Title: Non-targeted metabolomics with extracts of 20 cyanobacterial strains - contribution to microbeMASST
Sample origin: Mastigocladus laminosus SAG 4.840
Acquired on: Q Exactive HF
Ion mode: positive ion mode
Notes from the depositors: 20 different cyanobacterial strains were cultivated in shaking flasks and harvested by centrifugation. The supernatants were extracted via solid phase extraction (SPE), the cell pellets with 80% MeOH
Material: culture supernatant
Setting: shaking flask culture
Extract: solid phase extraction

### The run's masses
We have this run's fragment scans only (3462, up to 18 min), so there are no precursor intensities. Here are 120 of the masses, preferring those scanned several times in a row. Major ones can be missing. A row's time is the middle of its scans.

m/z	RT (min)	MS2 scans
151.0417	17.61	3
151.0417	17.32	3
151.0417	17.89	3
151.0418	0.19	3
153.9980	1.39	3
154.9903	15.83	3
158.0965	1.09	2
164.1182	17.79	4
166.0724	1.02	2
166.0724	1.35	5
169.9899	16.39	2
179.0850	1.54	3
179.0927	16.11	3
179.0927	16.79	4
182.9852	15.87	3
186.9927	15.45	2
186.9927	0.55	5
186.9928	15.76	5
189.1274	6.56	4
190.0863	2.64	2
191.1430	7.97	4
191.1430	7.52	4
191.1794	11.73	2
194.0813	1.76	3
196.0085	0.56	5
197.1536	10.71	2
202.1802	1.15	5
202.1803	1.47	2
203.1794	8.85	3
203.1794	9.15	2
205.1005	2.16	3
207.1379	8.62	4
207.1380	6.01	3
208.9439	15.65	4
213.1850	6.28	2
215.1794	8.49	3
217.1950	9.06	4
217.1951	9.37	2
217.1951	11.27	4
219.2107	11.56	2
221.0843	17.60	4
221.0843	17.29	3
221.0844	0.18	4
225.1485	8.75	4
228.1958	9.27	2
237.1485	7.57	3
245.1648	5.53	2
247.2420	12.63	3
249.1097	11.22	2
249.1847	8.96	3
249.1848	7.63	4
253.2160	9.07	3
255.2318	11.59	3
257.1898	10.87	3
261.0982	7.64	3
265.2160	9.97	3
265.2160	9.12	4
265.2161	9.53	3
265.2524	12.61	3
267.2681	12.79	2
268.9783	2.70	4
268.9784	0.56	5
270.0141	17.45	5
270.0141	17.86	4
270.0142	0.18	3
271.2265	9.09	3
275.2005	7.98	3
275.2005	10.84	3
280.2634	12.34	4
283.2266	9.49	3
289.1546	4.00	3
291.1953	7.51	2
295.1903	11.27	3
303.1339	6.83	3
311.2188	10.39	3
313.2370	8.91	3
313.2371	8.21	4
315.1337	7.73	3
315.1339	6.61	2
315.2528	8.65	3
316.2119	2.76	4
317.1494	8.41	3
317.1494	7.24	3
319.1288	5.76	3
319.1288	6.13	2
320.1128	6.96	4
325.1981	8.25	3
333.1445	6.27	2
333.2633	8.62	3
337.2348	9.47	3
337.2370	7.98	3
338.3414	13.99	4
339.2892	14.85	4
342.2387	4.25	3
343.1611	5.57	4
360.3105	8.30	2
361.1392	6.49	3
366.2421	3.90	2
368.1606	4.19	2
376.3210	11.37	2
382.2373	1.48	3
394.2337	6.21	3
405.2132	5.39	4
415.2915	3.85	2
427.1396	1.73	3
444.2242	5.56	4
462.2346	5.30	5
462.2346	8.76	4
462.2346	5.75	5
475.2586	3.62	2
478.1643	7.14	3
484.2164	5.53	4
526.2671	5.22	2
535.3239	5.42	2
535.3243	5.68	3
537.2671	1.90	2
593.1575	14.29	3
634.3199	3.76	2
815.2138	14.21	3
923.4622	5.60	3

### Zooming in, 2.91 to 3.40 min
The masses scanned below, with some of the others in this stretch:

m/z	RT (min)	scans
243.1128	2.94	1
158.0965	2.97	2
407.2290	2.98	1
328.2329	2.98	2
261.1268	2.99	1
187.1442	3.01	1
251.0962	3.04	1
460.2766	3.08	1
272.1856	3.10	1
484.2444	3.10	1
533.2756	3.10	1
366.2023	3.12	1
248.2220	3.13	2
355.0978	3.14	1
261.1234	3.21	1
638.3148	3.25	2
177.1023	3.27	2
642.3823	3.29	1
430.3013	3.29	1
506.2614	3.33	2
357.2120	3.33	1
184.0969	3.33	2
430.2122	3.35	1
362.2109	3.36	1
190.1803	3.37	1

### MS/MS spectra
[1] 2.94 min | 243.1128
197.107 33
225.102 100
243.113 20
Fragment formulas: 225.102 C14H13N2O+, 197.107 C13H13N2+. C14H15N2O2+; most likely C14H14N2O2 as [M+H]+. No structure assigned. Confidence 0.96.

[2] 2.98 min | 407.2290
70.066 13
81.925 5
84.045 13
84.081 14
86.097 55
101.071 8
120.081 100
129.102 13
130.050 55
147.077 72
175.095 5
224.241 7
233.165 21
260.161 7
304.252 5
Peaks explained: 233.165 C14H21N2O+, 147.077 C5H11N2O3+, 130.050 C5H8NO3+, 120.081 C8H10N+, 86.097 C5H12N+, 84.081 C5H10N+. [M+H]+ of C20H30N4O5; a weak lead is Leu-Phe-Gln, CC(C)CC(N)C(=O)NC(Cc1ccccc1)C(=O)NC(CCC(N)=O)C(=O)O or something close to it. Confidence 0.53. Class: Polypeptides.
Chance of each structure for C20H30N4O5 [M+H]+:
Leu-Phe-Gln, CC(C)CC(N)C(=O)NC(Cc1ccccc1)C(=O)NC(CCC(N)=O)C(=O)O: 21%
Ile-Phe-Gln, CCC(C)C(N)C(=O)NC(Cc1ccccc1)C(=O)NC(CCC(N)=O)C(=O)O: 18%
something else: 61%

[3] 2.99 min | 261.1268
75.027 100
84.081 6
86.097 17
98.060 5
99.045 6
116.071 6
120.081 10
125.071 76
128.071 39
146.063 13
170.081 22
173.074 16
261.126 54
Assigned product ions: 125.071 C6H9N2O+, 75.027 C3H7S+. Composition C11H21N2O3S+; not identified further. Confidence 0.95. Class: Carboxylic acids and derivatives.

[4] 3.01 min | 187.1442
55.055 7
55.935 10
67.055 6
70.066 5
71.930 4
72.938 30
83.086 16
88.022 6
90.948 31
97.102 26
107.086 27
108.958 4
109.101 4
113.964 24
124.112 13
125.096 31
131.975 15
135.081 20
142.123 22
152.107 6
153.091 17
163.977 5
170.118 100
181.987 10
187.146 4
Fragment formulas: 170.118 C9H16NO2+, 142.123 C8H16NO+, 125.096 C8H13O+, 107.086 C8H11+, 97.102 C7H13+, 83.086 C6H11+. Composition C9H19N2O2+; not identified further. Confidence 1.00.
Chance of each structure for C9H18N2O2 [M+H]+:
nonanediamide, NC(=O)CCCCCCCC(N)=O: 37%
something else: 63%

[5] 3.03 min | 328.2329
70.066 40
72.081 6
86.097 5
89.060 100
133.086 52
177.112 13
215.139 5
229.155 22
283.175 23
Fragments: 283.175 C12H27O7+, 133.086 C6H13O3+, 89.060 C4H9O2+. Composition C14H34NO7+; not identified further. Confidence 0.97. Class: Organooxygen compounds.

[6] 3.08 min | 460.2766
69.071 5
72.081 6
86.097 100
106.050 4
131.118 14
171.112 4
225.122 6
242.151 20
Fragments: 242.151 C11H20N3O3+, 86.097 C5H12N+. C20H38N5O7+; most likely C20H37N5O7 as [M+H]+. No structure assigned. Confidence 0.97.

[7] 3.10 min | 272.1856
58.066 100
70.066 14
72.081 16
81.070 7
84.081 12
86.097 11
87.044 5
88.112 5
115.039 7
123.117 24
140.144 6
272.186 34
Fragments: 123.117 C9H15+, 86.097 C5H12N+, 84.081 C5H10N+, 72.081 C4H10N+, 70.066 C4H8N+, 58.066 C3H8N+. C14H26NO4+; most likely C14H25NO4 as [M+H]+. No structure assigned. Confidence 0.95. Class: Fatty Acyls.
Chance of each structure for C14H25NO4 [M+H]+:
COC(=O)CCC(=O)OC1CC(C)(C)NC(C)(C)C1: 25%
CC1(C)CC(OC(=O)CCCC(=O)O)CC(C)(C)N1: 23%
CC(CC(=O)OC1CC(C)(C)NC(C)(C)C1)C(=O)O: 4%
something else: 48%

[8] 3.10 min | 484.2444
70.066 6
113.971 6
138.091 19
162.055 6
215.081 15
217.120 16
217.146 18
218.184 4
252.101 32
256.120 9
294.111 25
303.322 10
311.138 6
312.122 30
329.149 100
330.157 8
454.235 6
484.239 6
Low-mass fragments fit 138.091 C8H12NO+, 70.066 C4H8N+. No formula scored well. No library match.

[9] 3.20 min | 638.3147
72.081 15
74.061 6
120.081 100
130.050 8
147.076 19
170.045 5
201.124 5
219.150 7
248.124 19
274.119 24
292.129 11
Low-mass fragments fit 147.076 C5H11N2O3+, 130.050 C5H8NO3+, 120.081 C8H10N+, 74.061 C3H8NO+, 72.081 C4H10N+. No formula scored well. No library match.

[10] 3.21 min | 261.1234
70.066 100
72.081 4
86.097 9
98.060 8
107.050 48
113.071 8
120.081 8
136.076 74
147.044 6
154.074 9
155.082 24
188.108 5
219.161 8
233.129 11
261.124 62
Marker ions: 136.076 tyrosine immonium, 70.066 pyrrolinium (proline/pyrrolidine immonium). Level 2: cyclo(tyrosyl-prolyl) | C14H16N2O3 | [M+H]+ | O=C1C(Cc2ccc(O)cc2)N=C(O)C2CCCN12. (Organic acids and derivatives / Carboxylic acids and derivatives)

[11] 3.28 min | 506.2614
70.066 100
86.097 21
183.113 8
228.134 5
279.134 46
Fragment formulas: 279.134 C14H19N2O4+, 228.134 C10H18N3O3+, 183.113 C9H15N2O2+, 86.097 C5H12N+, 70.066 C4H8N+. C24H36N5O7+; most likely C24H35N5O7 as [M+H]+. No structure assigned. Confidence 0.99.

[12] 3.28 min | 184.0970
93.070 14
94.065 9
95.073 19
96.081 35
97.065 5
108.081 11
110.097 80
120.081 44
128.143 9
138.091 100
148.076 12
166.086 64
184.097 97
Fragments: 166.086 C9H12NO2+, 138.091 C8H12NO+, 120.081 C8H10N+, 110.097 C7H12N+. C9H14NO3+; most likely C9H13NO3 as [M+H]+. No structure assigned. Confidence 0.97.
Chance of each structure for C9H13NO3 [M+H]+:
2-(2,5-dimethylpyrrol-1-yl)-3-hydroxypropanoic acid, Cc1ccc(C)n1C(CO)C(=O)O: 44%
3-(2,4-dimethyl-1H-pyrrol-3-yl)-2-hydroxypropanoic acid, Cc1c[nH]c(C)c1CC(O)C(=O)O: 20%
something else: 36%

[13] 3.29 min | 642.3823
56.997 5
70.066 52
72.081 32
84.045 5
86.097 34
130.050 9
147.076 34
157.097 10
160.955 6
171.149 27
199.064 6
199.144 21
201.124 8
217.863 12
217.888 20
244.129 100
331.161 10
Low-mass fragments fit 171.149 C9H19N2O+, 147.076 C5H11N2O3+, 86.097 C5H12N+, 72.081 C4H10N+, 70.066 C4H8N+. No formula scored well. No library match.

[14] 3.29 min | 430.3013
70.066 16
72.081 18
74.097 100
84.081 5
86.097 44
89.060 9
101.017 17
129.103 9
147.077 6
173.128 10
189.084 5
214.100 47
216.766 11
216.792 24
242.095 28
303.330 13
Low-mass fragments fit 89.060 C4H9O2+, 86.097 C5H12N+, 74.097 C4H12N+, 72.081 C4H10N+, 70.066 C4H8N+. No formula scored well. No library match.

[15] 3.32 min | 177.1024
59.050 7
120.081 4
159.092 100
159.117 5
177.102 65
Composition C10H13N2O+; not identified further. Confidence 1.00.

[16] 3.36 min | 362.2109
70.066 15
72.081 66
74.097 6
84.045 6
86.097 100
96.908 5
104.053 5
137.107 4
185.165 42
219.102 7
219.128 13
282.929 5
Fragment formulas: 185.165 C10H21N2O+, 86.097 C5H12N+, 72.081 C4H10N+, 70.066 C4H8N+. C16H32N3O4S+; most likely C16H31N3O4S as [M+H]+. No structure assigned. Confidence 0.76.

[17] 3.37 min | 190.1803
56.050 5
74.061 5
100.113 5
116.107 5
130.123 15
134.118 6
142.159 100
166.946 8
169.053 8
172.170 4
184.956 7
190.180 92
Peaks explained: 142.159 C9H20N+, 134.118 C6H16NO2+, 130.123 C7H16NO+, 100.113 C6H14N+, 74.061 C3H8NO+, 56.050 C3H6N+. C10H24NO2+; most likely C10H23NO2 as [M+H]+. No structure assigned. Confidence 0.76. Class: Organonitrogen compounds.
Chance of each structure for C10H23NO2 [M+H]+:
N-butyl-N-(2-hydroxyethyl)butan-1-amine oxide, CCCC[N+]([O-])(CCO)CCCC (in silico): 8%
2-(dibutylamino)ethane-1,1-diol, CCCCN(CCCC)CC(O)O: 4%
something else: 88%

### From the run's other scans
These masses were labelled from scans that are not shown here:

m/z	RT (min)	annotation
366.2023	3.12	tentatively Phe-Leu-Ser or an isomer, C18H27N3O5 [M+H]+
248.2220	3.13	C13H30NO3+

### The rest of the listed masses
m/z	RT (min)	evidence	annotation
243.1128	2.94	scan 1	probably C14H14N2O2 [M+H]+
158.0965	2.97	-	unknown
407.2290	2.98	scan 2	tentatively Leu-Phe-Gln or an isomer, C20H30N4O5 [M+H]+
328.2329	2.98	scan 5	C14H34NO7+
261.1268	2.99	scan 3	C11H21N2O3S+
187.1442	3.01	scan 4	C9H19N2O2+
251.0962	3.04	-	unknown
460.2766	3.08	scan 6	probably C20H37N5O7 [M+H]+
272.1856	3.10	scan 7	probably C14H25NO4 [M+H]+
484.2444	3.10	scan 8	unknown
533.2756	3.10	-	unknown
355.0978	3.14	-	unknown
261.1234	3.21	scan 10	putatively cyclo(tyrosyl-prolyl), C14H16N2O3 [M+H]+
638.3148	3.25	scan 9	unknown
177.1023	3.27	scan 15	C10H13N2O+
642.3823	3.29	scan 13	unknown
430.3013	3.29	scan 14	unknown
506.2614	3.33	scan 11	probably C24H35N5O7 [M+H]+
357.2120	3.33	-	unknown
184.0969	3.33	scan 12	probably C9H13NO3 [M+H]+
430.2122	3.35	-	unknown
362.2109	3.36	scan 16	probably C16H31N3O4S [M+H]+
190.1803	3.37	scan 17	probably C10H23NO2 [M+H]+